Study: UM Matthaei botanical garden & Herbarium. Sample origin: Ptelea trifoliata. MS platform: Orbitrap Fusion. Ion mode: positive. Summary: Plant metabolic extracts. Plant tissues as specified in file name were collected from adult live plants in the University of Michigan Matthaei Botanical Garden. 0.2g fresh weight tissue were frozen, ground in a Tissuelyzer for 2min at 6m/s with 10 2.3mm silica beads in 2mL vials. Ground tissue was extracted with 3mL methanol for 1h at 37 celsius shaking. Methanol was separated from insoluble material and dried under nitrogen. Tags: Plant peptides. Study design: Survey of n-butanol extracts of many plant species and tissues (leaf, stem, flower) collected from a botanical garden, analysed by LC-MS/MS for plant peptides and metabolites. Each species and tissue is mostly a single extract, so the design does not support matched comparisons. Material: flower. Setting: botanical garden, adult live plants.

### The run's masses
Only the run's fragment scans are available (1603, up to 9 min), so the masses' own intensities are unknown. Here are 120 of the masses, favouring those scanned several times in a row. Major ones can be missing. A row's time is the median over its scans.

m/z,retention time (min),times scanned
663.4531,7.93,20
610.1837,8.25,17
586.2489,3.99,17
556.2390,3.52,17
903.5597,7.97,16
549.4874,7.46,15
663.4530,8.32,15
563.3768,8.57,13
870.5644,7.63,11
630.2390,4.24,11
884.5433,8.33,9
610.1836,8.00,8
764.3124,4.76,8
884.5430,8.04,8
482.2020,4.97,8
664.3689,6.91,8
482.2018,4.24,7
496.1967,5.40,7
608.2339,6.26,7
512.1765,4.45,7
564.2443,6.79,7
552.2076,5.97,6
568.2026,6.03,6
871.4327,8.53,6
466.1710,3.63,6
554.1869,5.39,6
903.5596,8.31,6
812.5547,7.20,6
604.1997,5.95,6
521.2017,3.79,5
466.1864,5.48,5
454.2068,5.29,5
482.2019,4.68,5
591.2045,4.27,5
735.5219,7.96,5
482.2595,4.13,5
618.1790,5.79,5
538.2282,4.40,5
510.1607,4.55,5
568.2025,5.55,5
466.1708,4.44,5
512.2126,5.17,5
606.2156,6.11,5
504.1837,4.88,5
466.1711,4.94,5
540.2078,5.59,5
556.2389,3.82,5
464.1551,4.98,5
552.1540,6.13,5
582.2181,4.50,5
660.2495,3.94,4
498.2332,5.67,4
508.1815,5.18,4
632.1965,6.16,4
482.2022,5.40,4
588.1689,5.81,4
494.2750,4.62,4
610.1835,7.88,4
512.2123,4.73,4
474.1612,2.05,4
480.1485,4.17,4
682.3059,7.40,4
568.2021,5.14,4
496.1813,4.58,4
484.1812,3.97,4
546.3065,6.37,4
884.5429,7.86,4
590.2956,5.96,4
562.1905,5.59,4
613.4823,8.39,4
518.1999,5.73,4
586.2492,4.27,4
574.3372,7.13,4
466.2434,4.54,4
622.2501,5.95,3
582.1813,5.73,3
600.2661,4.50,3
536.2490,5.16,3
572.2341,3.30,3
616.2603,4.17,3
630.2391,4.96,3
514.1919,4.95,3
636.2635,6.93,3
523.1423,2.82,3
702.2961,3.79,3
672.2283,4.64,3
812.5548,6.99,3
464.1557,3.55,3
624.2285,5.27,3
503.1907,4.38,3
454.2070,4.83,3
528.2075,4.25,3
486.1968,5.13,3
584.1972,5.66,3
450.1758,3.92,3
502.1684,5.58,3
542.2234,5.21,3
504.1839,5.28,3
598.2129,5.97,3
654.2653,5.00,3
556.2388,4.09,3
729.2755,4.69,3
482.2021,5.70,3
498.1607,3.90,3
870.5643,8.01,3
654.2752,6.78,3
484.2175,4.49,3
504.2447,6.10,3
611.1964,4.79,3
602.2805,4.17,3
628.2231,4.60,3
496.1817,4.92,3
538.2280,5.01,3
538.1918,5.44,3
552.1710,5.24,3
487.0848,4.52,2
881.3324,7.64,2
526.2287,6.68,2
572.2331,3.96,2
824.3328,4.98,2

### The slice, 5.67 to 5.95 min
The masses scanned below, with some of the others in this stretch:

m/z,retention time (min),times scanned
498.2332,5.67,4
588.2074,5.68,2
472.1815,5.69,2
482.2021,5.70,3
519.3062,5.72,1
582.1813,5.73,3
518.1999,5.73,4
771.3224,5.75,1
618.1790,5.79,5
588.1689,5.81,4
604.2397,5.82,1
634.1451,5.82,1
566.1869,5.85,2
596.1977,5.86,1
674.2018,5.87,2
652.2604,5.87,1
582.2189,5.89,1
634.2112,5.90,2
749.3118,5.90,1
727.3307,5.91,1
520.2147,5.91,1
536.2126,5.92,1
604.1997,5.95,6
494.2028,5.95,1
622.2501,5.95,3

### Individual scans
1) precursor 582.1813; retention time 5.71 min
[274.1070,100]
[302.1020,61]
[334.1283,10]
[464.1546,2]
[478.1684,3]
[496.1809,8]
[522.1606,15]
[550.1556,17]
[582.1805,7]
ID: Tentative composition C26H32NO14+.
Fragment ions: 582.1805 C26H32NO14+ precursor; 550.1556 C25H28NO13+ (CH4O lost); 522.1606 C24H28NO12+ (C2H4O2 lost); 496.1809 C23H30NO11+ (C3H2O3 lost); 334.1283 C17H20NO6+; 302.1020 C16H16NO5+; 274.1070 C15H16NO4+

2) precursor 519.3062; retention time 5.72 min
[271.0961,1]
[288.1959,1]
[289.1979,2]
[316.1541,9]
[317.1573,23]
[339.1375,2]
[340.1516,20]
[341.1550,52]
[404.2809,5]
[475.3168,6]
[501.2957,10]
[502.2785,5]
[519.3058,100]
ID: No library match. No confident formula. Neutral losses: H2O to 501.2957, CO2 to 475.3168.

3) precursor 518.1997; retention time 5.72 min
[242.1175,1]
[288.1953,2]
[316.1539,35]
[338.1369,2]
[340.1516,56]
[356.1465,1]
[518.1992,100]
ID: C24H33NNaO10+; most likely C24H33NO10 as [M+Na]+. No structure assigned.
Fragment ions: 518.1992 C24H33NNaO10+ precursor; 340.1516 C18H23NNaO4+ (C6H10O6 lost); 338.1369 C18H21NNaO4+ (C6H12O6 lost); 316.1539 C18H22NO4+; 288.1953 C18H26NO2+

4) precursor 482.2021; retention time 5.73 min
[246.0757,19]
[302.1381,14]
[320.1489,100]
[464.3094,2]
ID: C23H32NO10+; most likely C23H31NO10 as [M+H]+. No structure assigned.
Candidates for C23H31NO10 [M+H]+, with the chance of each: COc1c(CC(OC2OC(CO)C(O)C(O)C2O)C(C)C)c(=O)n(C)c2c3c(ccc12)OCO3 (in silico): 0.10; other: 0.90
Fragment ions: 320.1489 C17H22NO5+ (C6H10O5 lost); 302.1381 C17H20NO4+ (C6H12O6 lost); 246.0757 C13H12NO4+

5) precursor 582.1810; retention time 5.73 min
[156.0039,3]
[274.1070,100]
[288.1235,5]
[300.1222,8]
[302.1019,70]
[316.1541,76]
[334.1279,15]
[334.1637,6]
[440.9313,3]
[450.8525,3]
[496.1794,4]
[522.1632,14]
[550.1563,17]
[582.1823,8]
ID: Tentative composition C26H32NO14+.
Fragment ions: 582.1823 C26H32NO14+ precursor; 550.1563 C25H28NO13+ (CH4O lost); 522.1632 C24H28NO12+ (C2H4O2 lost); 334.1637 C18H24NO5+; 334.1279 C17H20NO6+; 316.1541 C18H22NO4+; 302.1019 C16H16NO5+; 300.1222 C17H18NO4+; 288.1235 C16H18NO4+; 274.1070 C15H16NO4+

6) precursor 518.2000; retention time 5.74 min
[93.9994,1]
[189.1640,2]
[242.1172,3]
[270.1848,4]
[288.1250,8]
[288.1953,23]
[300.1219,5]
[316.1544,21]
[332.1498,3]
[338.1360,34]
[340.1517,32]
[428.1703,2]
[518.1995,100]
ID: Composition C21H37KNO11+; not identified further. This ion alone may not settle the call.
Fragment ions: 518.1995 C21H37KNO11+ precursor; 428.1703 C18H31KNO8+ (C3H6O3 lost); 340.1517 C15H27KNO5+ (C6H10O6 lost); 338.1360 C15H25KNO5+ (C6H12O6 lost); 332.1498 C18H22NO5+; 316.1544 C18H22NO4+; 300.1219 C12H23KNO5+; 288.1953 C18H26NO2+; 270.1848 C18H24NO+; 242.1172 C15H16NO2+; 189.1640 C14H21+

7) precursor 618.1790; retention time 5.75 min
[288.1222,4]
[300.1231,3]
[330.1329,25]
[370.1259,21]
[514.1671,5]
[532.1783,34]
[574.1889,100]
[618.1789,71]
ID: Tentative composition C27H33NNaO14+.
Fragment ions: 618.1789 C27H33NNaO14+ precursor; 574.1889 C26H33NNaO12+ (CO2 lost); 532.1783 C24H31NNaO11+ (C3H2O3 lost); 514.1671 C24H29NNaO10+ (C3H4O4 lost); 370.1259 C18H21NNaO6+

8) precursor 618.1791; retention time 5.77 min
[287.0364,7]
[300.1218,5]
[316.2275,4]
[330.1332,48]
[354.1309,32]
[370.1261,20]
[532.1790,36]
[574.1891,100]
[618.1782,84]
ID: C27H33NNaO14+; most likely C27H33NO14 as [M+Na]+. No structure assigned.
Fragment ions: 618.1782 C27H33NNaO14+ precursor; 574.1891 C26H33NNaO12+ (CO2 lost); 532.1790 C24H31NNaO11+ (C3H2O3 lost); 370.1261 C18H21NNaO6+; 354.1309 C18H21NNaO5+; 330.1332 C18H20NO5+

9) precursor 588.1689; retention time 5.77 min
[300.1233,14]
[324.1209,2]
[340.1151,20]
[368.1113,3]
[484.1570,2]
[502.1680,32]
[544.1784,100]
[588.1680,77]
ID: Tentative composition C26H31NNaO13+.
Fragment ions: 588.1680 C26H31NNaO13+ precursor; 544.1784 C25H31NNaO11+ (CO2 lost); 502.1680 C23H29NNaO10+ (C3H2O3 lost); 340.1151 C17H19NNaO5+; 300.1233 C17H18NO4+

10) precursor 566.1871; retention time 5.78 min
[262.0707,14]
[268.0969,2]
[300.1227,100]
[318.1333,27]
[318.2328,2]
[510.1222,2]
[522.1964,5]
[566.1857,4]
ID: Tentative composition C26H32NO13+.
Fragment ions: 566.1857 C26H32NO13+ precursor; 522.1964 C25H32NO11+ (CO2 lost); 318.1333 C17H20NO5+; 300.1227 C17H18NO4+; 262.0707 C13H12NO5+

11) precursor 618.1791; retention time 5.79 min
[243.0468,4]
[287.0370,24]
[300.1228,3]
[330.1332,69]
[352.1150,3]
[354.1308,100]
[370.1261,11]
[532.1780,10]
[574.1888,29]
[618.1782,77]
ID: C27H33NNaO14+; most likely C27H33NO14 as [M+Na]+. No structure assigned.
Fragment ions: 618.1782 C27H33NNaO14+ precursor; 574.1888 C26H33NNaO12+ (CO2 lost); 532.1780 C24H31NNaO11+ (C3H2O3 lost); 370.1261 C18H21NNaO6+; 354.1308 C18H21NNaO5+; 330.1332 C18H20NO5+; 287.0370 C9H12NaO9+; 243.0468 C8H12NaO7+

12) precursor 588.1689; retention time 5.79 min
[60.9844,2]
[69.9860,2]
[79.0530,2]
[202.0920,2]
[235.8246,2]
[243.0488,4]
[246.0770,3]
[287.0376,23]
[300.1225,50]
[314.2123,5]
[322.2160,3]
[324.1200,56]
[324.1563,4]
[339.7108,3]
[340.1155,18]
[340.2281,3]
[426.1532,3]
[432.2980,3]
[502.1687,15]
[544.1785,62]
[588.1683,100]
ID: C26H31NNaO13+; most likely C26H31NO13 as [M+Na]+. No structure assigned.
Fragment ions: 588.1683 C26H31NNaO13+ precursor; 544.1785 C25H31NNaO11+ (CO2 lost); 502.1687 C23H29NNaO10+ (C3H2O3 lost); 340.1155 C17H19NNaO5+; 324.1563 C18H23NNaO3+; 324.1200 C17H19NNaO4+; 314.2123 C20H28NO2+; 300.1225 C17H18NO4+; 287.0376 C9H12NaO9+; 246.0770 C13H12NO4+

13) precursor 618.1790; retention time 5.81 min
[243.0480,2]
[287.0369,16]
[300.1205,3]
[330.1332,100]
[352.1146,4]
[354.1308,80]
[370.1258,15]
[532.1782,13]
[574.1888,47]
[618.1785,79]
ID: C27H33NNaO14+; most likely C27H33NO14 as [M+Na]+. No structure assigned.
Fragment ions: 618.1785 C27H33NNaO14+ precursor; 574.1888 C26H33NNaO12+ (CO2 lost); 532.1782 C24H31NNaO11+ (C3H2O3 lost); 370.1258 C18H21NNaO6+; 354.1308 C18H21NNaO5+; 330.1332 C18H20NO5+; 287.0369 C9H12NaO9+

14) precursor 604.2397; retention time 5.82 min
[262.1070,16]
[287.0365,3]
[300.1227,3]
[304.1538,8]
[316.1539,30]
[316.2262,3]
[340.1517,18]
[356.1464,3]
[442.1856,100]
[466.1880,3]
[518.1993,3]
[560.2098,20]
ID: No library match. Ranked ion formulas (unconfirmed): C30H38NO12+ 0.66. Assuming C30H38NO12+: fragments: 560.2098 C28H34NO11+, 442.1856 C24H28NO7+, 316.1539 C18H22NO4+, 304.1538 C17H22NO4+, 262.1070 C14H16NO4+. Neutral losses: C6H10O5 to 442.1856.

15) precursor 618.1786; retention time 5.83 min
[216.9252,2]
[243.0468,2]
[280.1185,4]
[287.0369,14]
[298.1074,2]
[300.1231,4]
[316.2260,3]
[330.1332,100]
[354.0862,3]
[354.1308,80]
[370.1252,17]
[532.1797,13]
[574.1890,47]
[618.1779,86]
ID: C27H33NNaO14+; most likely C27H33NO14 as [M+Na]+. No structure assigned.
Fragment ions: 618.1779 C27H33NNaO14+ precursor; 574.1890 C26H33NNaO12+ (CO2 lost); 532.1797 C24H31NNaO11+ (C3H2O3 lost); 370.1252 C18H21NNaO6+; 354.1308 C18H21NNaO5+; 330.1332 C18H20NO5+; 300.1231 C17H18NO4+; 287.0369 C9H12NaO9+

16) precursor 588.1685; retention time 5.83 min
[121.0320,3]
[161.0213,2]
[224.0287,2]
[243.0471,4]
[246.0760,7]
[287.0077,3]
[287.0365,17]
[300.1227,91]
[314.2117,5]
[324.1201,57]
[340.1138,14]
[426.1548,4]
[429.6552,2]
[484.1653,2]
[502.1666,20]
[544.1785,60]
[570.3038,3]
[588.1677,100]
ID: C26H31NNaO13+; most likely C26H31NO13 as [M+Na]+. No structure assigned.
Fragment ions: 588.1677 C26H31NNaO13+ precursor; 544.1785 C25H31NNaO11+ (CO2 lost); 502.1666 C23H29NNaO10+ (C3H2O3 lost); 426.1548 C23H24NO7+ (C3H7NaO6 lost); 324.1201 C17H19NNaO4+; 314.2117 C20H28NO2+; 300.1227 C17H18NO4+; 246.0760 C13H12NO4+

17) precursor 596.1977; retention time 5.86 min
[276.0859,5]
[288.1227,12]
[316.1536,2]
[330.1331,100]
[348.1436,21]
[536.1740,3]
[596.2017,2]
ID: Elutes with scan 8, and the two masses fit one molecule, C27H33NO14, as [M+Na]+ there and [M+H]+ here. So this ion is probably C27H34NO14+.
Fragment ions: 596.2017 C27H34NO14+ precursor; 348.1436 C18H22NO6+; 330.1331 C18H20NO5+; 288.1227 C16H18NO4+; 276.0859 C14H14NO5+

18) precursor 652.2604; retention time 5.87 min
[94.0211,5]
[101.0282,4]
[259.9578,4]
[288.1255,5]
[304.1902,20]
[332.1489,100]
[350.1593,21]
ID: Tentative composition C31H42NO14+. This ion alone may not settle the call.
Fragment ions: 350.1593 C18H24NO6+; 332.1489 C18H22NO5+; 304.1902 C18H26NO3+

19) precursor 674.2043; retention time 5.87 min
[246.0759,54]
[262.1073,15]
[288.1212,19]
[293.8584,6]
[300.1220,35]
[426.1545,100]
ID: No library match. Ranked ion formulas (unconfirmed): C25H41NO18P+ 0.29; C30H37NNaO15+ 0.15.

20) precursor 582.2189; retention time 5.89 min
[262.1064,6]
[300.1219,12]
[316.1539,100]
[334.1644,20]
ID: C27H36NO13+; most likely C27H35NO13 as [M+H]+. No structure assigned.
Fragment ions: 334.1644 C18H24NO5+; 316.1539 C18H22NO4+; 300.1219 C17H18NO4+; 262.1064 C14H16NO4+

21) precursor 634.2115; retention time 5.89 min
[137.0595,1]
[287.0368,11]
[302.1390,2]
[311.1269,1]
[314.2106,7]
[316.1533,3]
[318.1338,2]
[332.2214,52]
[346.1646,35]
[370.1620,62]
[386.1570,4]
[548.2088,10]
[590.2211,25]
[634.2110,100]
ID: C28H37NNaO14+; most likely C28H37NO14 as [M+Na]+. No structure assigned.
Fragment ions: 634.2110 C28H37NNaO14+ precursor; 590.2211 C27H37NNaO12+ (CO2 lost); 548.2088 C25H35NNaO11+ (C3H2O3 lost); 386.1570 C19H25NNaO6+; 370.1620 C19H25NNaO5+; 346.1646 C19H24NO5+; 332.2214 C20H30NO3+; 287.0368 C9H12NaO9+

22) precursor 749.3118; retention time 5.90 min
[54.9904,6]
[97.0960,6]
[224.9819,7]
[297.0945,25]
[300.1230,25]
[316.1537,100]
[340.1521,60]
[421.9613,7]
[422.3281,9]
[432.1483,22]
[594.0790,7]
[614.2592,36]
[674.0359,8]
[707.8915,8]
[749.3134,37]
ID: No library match. No confident formula.

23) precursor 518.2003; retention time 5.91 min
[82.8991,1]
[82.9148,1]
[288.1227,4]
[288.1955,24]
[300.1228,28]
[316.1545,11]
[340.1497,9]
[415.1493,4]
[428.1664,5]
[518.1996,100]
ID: Tentative composition C26H32NO10+. This ion alone may not settle the call.
Fragment ions: 518.1996 C26H32NO10+ precursor; 428.1664 C20H28O10+•; 415.1493 C18H25NO10+•; 316.1545 C18H22NO4+; 300.1228 C17H18NO4+; 288.1955 C18H26NO2+; 288.1227 C16H18NO4+

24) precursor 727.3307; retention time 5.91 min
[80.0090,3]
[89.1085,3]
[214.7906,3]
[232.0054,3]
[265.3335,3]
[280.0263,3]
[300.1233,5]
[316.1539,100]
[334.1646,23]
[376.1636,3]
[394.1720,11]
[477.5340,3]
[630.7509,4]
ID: Tentative composition C37H52NaO13+. This ion alone may not settle the call.

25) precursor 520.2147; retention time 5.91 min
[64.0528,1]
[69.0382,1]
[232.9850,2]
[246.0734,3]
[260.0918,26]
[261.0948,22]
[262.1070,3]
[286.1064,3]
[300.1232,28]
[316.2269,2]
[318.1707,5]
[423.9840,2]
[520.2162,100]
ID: Composition C24H35NNaO10+; not identified further. This ion alone may not settle the call.
Fragment ions: 520.2162 C24H35NNaO10+ precursor; 318.1707 C18H24NO4+; 316.2269 C20H30NO2+; 300.1232 C17H18NO4+; 262.1070 C14H16NO4+; 261.0948 C9H18NaO7+; 260.0918 C14H14NO4+; 246.0734 C11H13NNaO4+

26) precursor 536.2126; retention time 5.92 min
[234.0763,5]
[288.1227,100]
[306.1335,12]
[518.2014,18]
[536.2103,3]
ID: Tentative composition C26H34NO11+.
Fragment ions: 536.2103 C26H34NO11+ precursor; 518.2014 C26H32NO10+ (H2O lost); 306.1335 C16H20NO5+; 288.1227 C16H18NO4+; 234.0763 C12H12NO4+

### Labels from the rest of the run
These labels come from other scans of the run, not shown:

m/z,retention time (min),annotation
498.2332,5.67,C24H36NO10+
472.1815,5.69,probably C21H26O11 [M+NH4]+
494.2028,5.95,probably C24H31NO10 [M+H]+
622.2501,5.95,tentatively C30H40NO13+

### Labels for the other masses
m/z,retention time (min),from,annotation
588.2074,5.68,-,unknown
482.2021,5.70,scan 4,probably C23H31NO10 [M+H]+
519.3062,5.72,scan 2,unknown
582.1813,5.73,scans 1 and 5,tentatively C26H32NO14+
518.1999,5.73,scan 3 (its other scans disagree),probably C24H33NO10 [M+Na]+
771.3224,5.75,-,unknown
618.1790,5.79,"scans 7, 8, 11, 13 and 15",probably C27H33NO14 [M+Na]+
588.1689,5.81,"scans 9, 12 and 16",probably C26H31NO13 [M+Na]+
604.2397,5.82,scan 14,unknown
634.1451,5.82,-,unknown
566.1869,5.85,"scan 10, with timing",probably [M+H]+ of the molecule that gives 588.1689 (C26H31NO13)
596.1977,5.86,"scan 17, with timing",probably [M+H]+ of the molecule that gives 618.1790 (C27H33NO14)
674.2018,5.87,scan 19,unknown
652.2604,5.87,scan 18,tentatively C31H42NO14+
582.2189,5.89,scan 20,probably C27H35NO13 [M+H]+
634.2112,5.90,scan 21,probably C28H37NO14 [M+Na]+
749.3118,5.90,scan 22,unknown
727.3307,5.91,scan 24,tentatively C37H52NaO13+
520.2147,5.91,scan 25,probably C24H35NNaO10+
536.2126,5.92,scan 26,tentatively C26H34NO11+
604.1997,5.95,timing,probably [M+Na]+ of the molecule that gives 582.2189 (C27H35NO13)

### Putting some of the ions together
- At 5.79 min, 2 masses probably come from one molecule, C27H33NO14: 618.1790 [M+Na]+ and 596.1977 [M+H]+.
- At 5.81 min, 2 masses probably come from one molecule, C26H31NO13: 588.1689 [M+Na]+ and 566.1869 [M+H]+.
- At 5.89 min, 2 masses probably come from one molecule, C27H35NO13: 582.2189 [M+H]+ and 604.1997 [M+Na]+.